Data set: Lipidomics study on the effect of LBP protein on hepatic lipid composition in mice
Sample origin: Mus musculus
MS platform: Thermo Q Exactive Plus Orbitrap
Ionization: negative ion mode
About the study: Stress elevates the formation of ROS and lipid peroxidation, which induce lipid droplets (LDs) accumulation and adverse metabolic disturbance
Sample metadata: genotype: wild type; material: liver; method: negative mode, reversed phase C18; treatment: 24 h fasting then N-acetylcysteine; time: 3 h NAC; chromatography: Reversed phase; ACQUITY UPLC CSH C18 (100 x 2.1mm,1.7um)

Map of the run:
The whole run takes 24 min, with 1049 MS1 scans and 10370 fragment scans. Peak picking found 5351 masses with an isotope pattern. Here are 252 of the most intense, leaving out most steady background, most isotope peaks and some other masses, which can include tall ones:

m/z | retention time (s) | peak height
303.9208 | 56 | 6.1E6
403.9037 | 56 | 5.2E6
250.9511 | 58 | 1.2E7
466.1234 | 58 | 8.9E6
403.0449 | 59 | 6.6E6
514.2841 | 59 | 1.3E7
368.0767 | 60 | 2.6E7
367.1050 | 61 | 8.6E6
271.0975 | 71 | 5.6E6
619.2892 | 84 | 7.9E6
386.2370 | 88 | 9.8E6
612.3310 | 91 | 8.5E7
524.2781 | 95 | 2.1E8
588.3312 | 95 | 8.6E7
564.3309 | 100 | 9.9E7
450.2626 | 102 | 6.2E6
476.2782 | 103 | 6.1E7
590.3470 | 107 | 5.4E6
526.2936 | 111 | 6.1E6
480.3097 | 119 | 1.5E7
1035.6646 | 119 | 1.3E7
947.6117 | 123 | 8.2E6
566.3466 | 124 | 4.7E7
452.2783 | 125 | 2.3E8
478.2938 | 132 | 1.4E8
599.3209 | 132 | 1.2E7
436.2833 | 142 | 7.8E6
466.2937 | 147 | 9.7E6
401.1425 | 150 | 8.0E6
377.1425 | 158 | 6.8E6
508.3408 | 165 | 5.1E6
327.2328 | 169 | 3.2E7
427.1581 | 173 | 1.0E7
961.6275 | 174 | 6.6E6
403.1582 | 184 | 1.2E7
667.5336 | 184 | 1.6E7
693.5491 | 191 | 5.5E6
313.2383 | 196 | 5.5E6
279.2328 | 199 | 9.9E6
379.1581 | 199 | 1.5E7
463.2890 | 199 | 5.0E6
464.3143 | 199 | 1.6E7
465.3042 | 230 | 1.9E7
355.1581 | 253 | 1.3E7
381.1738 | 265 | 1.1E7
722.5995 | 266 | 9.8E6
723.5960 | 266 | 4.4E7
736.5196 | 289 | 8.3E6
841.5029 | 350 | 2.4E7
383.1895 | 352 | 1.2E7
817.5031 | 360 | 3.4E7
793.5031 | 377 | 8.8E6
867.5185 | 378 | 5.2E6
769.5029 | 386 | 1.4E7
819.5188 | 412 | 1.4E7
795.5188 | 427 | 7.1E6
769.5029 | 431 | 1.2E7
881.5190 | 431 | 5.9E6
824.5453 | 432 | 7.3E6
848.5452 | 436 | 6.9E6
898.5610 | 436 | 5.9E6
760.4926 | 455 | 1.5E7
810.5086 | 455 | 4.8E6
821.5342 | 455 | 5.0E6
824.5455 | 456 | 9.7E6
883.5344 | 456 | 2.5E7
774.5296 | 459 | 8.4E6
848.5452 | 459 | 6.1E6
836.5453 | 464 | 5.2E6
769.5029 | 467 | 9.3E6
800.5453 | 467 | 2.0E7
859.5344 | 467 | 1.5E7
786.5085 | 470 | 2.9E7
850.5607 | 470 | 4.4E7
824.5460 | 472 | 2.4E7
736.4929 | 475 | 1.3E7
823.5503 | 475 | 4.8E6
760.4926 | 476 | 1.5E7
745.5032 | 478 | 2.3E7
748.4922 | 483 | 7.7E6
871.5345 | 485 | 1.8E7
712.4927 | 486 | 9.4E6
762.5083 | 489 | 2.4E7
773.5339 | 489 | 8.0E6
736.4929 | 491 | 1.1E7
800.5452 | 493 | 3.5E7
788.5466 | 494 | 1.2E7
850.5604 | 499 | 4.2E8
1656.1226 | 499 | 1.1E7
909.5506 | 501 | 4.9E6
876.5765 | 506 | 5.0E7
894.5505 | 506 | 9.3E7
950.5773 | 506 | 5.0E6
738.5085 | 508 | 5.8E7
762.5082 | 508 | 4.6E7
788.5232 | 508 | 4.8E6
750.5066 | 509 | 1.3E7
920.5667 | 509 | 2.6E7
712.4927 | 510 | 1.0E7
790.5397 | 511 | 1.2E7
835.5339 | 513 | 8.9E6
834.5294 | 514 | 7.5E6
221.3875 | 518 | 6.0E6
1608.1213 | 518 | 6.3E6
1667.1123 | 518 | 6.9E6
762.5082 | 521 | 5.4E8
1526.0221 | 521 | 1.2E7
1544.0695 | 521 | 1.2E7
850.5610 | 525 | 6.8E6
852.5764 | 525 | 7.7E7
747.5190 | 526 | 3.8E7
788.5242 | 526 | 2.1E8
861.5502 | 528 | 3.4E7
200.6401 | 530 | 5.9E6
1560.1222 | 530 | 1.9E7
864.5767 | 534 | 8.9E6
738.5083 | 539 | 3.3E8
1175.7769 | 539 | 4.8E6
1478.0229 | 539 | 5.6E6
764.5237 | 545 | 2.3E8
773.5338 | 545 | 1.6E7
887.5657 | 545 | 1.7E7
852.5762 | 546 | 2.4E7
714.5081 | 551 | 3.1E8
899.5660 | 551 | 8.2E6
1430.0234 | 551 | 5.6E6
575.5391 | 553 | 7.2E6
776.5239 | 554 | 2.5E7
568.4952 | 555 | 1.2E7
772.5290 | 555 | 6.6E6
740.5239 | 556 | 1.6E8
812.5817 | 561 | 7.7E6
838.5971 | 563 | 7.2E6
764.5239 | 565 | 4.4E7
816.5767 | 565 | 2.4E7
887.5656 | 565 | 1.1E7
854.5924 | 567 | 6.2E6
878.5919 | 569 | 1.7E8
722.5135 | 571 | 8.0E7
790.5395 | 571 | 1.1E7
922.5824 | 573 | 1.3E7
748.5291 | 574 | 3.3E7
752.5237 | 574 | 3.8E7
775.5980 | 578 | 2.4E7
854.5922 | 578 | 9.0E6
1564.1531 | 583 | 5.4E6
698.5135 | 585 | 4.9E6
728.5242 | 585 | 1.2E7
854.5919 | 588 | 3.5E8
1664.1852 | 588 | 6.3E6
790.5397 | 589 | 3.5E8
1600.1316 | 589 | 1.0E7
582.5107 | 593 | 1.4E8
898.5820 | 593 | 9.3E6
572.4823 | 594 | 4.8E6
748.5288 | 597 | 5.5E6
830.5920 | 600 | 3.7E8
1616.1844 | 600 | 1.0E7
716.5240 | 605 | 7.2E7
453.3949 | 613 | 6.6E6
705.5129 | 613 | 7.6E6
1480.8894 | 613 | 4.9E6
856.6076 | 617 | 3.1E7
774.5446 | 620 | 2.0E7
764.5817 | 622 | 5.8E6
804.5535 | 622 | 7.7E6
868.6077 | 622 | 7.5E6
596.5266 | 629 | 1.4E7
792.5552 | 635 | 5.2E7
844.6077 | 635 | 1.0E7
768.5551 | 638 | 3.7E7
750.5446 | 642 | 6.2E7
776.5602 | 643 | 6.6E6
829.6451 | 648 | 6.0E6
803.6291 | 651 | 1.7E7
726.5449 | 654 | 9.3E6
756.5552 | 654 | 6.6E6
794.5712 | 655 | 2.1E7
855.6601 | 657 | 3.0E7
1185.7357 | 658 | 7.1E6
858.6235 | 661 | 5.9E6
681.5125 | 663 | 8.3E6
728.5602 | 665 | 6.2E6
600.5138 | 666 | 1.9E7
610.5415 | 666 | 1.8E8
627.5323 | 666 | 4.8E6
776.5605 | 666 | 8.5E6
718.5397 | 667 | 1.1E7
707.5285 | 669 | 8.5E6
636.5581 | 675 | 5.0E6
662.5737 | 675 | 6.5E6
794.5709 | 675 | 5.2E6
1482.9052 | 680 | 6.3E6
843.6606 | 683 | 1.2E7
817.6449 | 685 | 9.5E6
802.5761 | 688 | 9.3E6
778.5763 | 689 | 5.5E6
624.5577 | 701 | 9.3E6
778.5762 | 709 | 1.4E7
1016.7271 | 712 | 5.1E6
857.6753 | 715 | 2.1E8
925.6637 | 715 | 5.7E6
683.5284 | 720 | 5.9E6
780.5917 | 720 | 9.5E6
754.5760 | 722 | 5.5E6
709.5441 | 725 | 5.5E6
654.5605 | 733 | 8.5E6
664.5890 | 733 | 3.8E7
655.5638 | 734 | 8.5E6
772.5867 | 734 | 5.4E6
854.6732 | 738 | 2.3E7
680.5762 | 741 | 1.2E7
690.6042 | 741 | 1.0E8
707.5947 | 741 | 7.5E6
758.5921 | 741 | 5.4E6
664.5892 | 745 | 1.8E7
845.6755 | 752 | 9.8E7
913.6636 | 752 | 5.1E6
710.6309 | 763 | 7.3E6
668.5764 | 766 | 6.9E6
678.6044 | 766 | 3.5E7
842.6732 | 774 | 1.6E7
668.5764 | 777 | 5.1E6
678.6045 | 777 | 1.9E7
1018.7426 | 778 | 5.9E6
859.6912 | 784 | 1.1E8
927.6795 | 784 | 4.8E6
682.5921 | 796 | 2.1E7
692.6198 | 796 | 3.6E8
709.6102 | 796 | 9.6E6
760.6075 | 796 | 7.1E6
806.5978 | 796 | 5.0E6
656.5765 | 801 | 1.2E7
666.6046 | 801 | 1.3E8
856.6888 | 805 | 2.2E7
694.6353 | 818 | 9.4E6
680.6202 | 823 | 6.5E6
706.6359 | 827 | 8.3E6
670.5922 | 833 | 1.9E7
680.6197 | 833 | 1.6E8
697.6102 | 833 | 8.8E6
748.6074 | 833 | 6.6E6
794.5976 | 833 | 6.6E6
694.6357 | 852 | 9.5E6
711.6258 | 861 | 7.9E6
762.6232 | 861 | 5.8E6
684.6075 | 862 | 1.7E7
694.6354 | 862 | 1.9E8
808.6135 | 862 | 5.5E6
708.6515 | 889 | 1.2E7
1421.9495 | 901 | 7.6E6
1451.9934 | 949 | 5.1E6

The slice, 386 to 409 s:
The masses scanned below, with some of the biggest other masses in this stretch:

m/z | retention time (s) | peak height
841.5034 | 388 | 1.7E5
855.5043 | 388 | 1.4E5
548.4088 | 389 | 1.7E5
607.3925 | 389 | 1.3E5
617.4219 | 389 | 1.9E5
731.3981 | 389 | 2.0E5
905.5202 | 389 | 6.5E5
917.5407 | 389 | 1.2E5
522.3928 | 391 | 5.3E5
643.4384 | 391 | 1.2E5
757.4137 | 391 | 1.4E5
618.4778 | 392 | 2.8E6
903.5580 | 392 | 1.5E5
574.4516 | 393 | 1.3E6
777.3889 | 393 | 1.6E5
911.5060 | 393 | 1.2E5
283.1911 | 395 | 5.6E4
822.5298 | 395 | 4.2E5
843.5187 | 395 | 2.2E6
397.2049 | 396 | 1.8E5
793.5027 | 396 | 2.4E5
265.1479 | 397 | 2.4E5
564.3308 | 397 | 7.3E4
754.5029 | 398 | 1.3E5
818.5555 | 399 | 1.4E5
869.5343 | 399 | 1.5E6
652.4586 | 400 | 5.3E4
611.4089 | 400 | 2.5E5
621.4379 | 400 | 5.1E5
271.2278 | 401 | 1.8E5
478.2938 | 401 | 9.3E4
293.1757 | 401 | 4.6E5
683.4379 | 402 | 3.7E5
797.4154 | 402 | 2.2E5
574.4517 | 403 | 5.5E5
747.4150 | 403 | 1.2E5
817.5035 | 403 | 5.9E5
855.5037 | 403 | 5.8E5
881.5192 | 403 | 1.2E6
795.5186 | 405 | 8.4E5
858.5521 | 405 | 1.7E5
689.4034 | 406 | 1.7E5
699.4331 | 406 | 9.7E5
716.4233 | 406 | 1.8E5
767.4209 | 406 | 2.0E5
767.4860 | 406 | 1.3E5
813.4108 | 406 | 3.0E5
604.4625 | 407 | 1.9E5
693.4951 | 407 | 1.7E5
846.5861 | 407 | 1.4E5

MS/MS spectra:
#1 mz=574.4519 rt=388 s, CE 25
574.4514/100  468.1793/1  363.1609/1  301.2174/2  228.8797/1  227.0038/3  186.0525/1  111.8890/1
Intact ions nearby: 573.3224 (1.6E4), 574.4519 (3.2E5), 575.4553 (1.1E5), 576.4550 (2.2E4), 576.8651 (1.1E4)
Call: Ranked ion formulas (unconfirmed): C32H64NO5S- 0.11.

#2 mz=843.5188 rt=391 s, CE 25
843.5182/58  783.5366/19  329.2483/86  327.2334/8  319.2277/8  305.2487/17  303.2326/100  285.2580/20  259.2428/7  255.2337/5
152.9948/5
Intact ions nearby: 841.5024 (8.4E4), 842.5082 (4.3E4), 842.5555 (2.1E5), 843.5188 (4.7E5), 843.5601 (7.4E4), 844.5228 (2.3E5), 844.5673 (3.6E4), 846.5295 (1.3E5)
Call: phosphatidylglycerol (or its isomer BMP); PG 20:4_22:5; C48H77O10P; [M-H]-.
Fragment ions: 843.5182 C48H76O10P- (precursor) | 329.2483 C22H33O2- | 327.2334 C22H31O2- | 319.2277 C20H31O3- | 305.2487 C20H33O2- | 303.2326 C20H31O2- | 285.2580 C21H33- | 259.2428 C19H31- | 152.9948 C3H6O5P-

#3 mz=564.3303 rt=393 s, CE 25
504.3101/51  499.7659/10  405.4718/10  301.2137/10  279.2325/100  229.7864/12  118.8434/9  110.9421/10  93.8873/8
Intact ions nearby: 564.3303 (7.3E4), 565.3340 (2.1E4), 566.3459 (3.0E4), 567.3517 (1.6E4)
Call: Fragments are those of a lysophosphatidylcholine. Mass fits LPC 18:2, C26H50NO7P, as [M+HCOO]-.
Fragment ions: 504.3101 C25H47NO7P- (C2H4O2 lost) | 279.2325 C18H31O2-

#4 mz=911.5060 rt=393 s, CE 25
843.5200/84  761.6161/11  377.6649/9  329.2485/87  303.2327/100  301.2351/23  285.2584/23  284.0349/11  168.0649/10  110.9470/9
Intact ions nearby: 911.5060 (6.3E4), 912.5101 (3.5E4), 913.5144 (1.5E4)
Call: Comes out with scan 2, and together they fit one molecule, C48H77O10P, as [M-H]- there and [M-H+HCOONa]- here. That would make the ion C49H77NaO12P-.
Fragment ions: 329.2485 C22H33O2- | 303.2327 C20H31O2- | 285.2584 C21H33-

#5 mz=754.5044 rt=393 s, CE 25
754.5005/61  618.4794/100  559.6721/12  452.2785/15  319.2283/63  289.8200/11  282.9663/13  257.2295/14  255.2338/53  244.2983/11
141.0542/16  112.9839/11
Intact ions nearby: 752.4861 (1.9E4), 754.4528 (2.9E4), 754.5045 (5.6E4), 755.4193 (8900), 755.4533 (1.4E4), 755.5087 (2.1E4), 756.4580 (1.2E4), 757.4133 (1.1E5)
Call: Likely formula C41H74NO9P ([M-H]-, ion C41H73NO9P-). (p = 0.96). Likely class: Glycerophospholipids.
Fragment ions: 754.5005 C41H73NO9P- (precursor) | 618.4794 C38H67O4P-• | 452.2785 C21H43NO7P- | 319.2283 C20H31O3-

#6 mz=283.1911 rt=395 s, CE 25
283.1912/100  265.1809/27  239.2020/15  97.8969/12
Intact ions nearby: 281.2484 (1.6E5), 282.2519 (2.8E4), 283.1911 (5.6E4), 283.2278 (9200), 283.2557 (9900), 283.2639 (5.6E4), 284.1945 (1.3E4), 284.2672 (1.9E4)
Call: Best ion formula, uncertain: C16H27O4-. (p = 0.68) The spectrum may be mixed.
Fragment ions: 283.1912 C16H27O4- (precursor) | 265.1809 C16H25O3- (H2O lost) | 239.2020 C15H27O2- (CO2 lost)

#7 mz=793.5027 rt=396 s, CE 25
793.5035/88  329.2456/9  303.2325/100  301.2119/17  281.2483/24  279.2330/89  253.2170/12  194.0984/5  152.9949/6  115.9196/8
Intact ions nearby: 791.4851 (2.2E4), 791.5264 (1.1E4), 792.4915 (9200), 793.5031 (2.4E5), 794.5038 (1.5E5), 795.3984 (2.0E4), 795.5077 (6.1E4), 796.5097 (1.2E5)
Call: [M-H]- of PG 18:2_20:4, C44H75O10P (rule-based lipid annotation).
Fragment ions: 793.5035 C44H74O10P- (precursor) | 303.2325 C20H31O2- | 281.2483 C18H33O2- | 279.2330 C18H31O2- | 253.2170 C16H29O2- | 152.9949 C3H6O5P-

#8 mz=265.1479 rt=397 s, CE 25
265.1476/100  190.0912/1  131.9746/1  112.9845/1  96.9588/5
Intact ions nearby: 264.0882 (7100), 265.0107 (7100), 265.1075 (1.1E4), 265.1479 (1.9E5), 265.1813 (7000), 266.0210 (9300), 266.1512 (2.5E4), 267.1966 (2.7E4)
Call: Best ion formula, uncertain: C12H25O4S-.

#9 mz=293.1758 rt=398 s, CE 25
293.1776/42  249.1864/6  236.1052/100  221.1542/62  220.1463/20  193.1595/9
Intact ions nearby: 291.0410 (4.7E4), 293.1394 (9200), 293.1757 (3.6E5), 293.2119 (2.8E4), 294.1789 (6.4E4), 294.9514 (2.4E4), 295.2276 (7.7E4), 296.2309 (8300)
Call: Ion formula C17H25O4-; adduct and structure open. (p = 1.00).
Fragment ions: 293.1776 C17H25O4- (precursor) | 249.1864 C16H25O2- (CO2 lost) | 236.1052 C13H16O4-• | 221.1542 C14H21O2- (C3H4O2 lost) | 220.1463 C14H20O2-• | 193.1595 C13H21O-

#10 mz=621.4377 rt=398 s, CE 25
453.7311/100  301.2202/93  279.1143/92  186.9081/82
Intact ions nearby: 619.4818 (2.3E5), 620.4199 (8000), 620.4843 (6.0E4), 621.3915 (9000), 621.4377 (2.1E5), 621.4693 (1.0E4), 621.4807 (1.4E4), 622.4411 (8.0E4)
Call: Best ion formula, uncertain: C36H61O8-. A better scan would help confirm this.

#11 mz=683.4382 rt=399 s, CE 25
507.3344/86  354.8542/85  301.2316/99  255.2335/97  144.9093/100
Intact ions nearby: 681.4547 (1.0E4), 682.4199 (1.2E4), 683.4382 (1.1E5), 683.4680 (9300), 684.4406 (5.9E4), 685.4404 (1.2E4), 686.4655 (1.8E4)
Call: Best ion formula, uncertain: C37H63O11-. Much of the strong signal is not assigned to this ion.

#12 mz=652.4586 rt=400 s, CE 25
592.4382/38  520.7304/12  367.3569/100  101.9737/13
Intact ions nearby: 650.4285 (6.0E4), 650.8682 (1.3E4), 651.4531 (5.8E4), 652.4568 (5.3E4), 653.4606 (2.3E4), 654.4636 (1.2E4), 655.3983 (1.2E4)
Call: Best ion formula, uncertain: C40H62NO6-. (p = 0.77).
Fragment ions: 592.4382 C38H58NO4- (C2H4O2 lost) | 367.3569 C24H47O2-

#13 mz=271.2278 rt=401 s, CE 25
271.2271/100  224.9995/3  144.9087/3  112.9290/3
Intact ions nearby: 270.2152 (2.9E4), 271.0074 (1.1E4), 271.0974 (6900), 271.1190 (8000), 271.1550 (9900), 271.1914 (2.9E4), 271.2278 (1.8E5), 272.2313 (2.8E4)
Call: Best ion formula, uncertain: C16H31O3-. A better scan would help confirm this.

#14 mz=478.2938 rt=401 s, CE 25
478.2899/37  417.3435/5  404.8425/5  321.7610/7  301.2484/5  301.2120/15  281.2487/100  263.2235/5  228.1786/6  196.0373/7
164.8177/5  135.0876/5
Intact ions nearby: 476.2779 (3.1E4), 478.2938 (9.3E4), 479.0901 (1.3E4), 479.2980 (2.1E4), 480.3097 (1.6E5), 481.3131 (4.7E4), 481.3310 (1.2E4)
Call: Level 3: LPE 18:1 | C23H46NO7P | [M-H]-.
Fragment ions: 478.2899 C23H45NO7P- (precursor) | 281.2487 C18H33O2- | 263.2235 C14H31O4- | 196.0373 C5H11NO5P-

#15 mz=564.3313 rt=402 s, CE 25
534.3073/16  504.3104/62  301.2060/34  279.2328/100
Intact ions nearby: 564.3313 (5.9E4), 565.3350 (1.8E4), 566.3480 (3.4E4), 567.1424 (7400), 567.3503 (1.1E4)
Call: Probably LPC 18:2, C26H50NO7P, as [M+HCOO]-. (p = 0.81).
Fragment ions: 504.3104 C25H47NO7P- (C2H4O2 lost) | 279.2328 C18H31O2-

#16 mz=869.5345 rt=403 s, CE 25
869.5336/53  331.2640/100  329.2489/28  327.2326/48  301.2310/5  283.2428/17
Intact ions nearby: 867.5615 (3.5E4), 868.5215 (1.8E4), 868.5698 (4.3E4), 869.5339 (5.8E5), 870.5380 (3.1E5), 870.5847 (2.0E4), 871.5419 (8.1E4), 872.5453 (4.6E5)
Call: phosphatidylglycerol (or its isomer BMP); PG 44:10; C50H79O10P; [M-H]-.
Fragment ions: 869.5336 C50H78O10P- (precursor) | 331.2640 C22H35O2- | 329.2489 C22H33O2- | 327.2326 C22H31O2- | 283.2428 C21H31-

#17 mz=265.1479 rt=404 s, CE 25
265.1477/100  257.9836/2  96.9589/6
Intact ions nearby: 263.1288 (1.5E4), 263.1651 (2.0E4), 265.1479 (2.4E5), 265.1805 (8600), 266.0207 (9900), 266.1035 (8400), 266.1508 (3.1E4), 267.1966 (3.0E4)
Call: Ion formula C12H25O4S-; adduct and structure open. A better scan would help confirm this.

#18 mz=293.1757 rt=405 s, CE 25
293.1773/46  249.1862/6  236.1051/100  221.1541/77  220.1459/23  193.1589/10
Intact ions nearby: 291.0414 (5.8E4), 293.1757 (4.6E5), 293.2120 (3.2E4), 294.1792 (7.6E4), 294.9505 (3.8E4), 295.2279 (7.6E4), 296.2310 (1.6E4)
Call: Likely formula C17H26O4 ([M-H]-, ion C17H25O4-). (p = 0.98).
Structure candidates for C17H26O4 [M-H]-, most likely first: CC(C)(C)C1=CC(O)(CCC(=O)O)C=C(C(C)(C)C)C1=O (0.36) | CCOC(=O)C1=CC(O)(C(C)(C)C)C(=O)C(C(C)(C)C)=C1 (0.04) | (3,5-ditert-butyl-4-hydroxyphenyl) 3-hydroxypropanoate, CC(C)(C)c1cc(OC(=O)CCO)cc(C(C)(C)C)c1O (0.04) | other (0.56)
Fragment ions: 293.1773 C17H25O4- (precursor) | 249.1862 C16H25O2- (CO2 lost) | 236.1051 C13H16O4-• | 221.1541 C14H21O2- (C3H4O2 lost) | 220.1459 C14H20O2-• | 193.1589 C13H21O-

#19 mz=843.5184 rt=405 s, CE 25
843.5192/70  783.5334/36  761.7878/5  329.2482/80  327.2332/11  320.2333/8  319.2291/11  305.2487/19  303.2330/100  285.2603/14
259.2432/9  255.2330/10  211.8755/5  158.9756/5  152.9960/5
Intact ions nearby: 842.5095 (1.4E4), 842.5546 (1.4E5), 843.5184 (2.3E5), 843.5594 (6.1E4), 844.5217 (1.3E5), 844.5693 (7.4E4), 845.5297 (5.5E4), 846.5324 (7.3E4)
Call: [M-H]- of PG 20:4_22:5, C48H77O10P (rule-based lipid annotation).
Fragment ions: 843.5192 C48H76O10P- (precursor) | 329.2482 C22H33O2- | 327.2332 C22H31O2- | 305.2487 C20H33O2- | 303.2330 C20H31O2- | 259.2432 C19H31- | 255.2330 C16H31O2- | 152.9960 C3H6O5P-

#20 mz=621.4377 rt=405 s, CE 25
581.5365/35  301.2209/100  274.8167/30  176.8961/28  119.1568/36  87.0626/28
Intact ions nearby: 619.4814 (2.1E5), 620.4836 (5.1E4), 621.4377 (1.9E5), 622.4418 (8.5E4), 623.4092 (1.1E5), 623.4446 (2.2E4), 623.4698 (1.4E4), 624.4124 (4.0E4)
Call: Best ion formula, uncertain: C36H61O8-. A better scan would help confirm this. Much of the strong signal is not assigned to this ion.

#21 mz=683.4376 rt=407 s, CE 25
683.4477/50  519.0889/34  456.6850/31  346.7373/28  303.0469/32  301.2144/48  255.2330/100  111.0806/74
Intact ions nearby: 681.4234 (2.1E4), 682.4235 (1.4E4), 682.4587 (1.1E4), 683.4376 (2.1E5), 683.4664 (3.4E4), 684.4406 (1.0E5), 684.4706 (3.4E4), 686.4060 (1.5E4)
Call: Best ion formula, uncertain: C37H63O11-. A better scan would help confirm this.

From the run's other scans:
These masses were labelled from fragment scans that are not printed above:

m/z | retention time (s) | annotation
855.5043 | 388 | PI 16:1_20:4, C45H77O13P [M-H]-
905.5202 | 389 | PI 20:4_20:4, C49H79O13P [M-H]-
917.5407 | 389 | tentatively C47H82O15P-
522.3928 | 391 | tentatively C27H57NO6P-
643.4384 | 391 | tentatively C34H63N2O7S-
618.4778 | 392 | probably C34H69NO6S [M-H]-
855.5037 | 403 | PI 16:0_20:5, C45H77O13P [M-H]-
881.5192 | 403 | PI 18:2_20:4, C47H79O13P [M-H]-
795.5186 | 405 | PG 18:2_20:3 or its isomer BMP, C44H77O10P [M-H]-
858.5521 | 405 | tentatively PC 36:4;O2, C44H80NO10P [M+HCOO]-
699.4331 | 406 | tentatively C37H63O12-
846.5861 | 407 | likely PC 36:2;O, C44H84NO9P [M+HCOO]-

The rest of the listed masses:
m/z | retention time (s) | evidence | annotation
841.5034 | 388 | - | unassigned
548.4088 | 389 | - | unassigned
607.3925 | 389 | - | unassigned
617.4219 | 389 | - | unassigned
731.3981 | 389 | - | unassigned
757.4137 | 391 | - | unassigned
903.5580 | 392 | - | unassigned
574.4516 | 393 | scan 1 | unassigned
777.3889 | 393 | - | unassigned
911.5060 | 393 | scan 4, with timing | probably [M-H+HCOONa]- of the molecule that gives 843.5187 (PG 20:4_22:5 or its isomer BMP)
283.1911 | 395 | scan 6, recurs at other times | tentatively C16H27O4- (the spectrum may be mixed) (perhaps background, or a peak's tail)
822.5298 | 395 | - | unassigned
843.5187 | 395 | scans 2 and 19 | PG 20:4_22:5 or its isomer BMP, C48H77O10P [M-H]-
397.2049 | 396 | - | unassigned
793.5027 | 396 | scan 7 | PG 18:2_20:4 or its isomer BMP, C44H75O10P [M-H]-
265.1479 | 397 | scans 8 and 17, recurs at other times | tentatively C12H25O4S- (perhaps background, or a peak's tail)
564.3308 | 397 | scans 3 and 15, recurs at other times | LPC 18:2, C26H50NO7P [M+HCOO]- (perhaps background, or a peak's tail)
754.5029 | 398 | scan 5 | probably C41H74NO9P [M-H]-
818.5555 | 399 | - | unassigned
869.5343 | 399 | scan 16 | PG 44:10 or its isomer BMP, C50H79O10P [M-H]-
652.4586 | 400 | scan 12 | tentatively C40H62NO6-
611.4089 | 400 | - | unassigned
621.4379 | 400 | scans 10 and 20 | tentatively C36H61O8-
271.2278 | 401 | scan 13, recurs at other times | tentatively C16H31O3- (perhaps background, or a peak's tail)
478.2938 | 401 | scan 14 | LPE 18:1, C23H46NO7P [M-H]-
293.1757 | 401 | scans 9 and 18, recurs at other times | probably C17H26O4 [M-H]- (perhaps background, or a peak's tail)
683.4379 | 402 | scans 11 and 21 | tentatively C37H63O11- (the spectrum may be mixed)
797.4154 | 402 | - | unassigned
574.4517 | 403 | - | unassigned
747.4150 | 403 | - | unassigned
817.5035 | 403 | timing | probably [M+Na-2H]- of the molecule that gives 795.5186 (PG 18:2_20:3 or its isomer BMP)
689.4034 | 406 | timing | probably [M+Cl]- of the molecule that gives 699.4331 (tentatively C36H62O10)
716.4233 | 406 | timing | probably [M+NO3]- of the molecule that gives 699.4331 (tentatively C36H62O10)
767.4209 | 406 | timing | probably [M+HCOO+HCOONa]- of the molecule that gives 699.4331 (tentatively C36H62O10)
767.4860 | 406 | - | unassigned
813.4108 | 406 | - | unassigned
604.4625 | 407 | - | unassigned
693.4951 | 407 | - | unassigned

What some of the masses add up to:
- At 395 s, 2 masses probably come from one molecule, PG 20:4_22:5 or its isomer BMP (C48H77O10P): 843.5187 [M-H]- and 911.5060 [M-H+HCOONa]-.
- At 405 s, 2 masses probably come from one molecule, PG 18:2_20:3 or its isomer BMP (C44H77O10P): 795.5186 [M-H]- and 817.5035 [M+Na-2H]-.
- At 406 s, 4 masses probably come from one molecule, C36H62O10: 699.4331 [M+HCOO]-, 689.4034 [M+Cl]-, 716.4233 [M+NO3]- and 767.4209 [M+HCOO+HCOONa]-.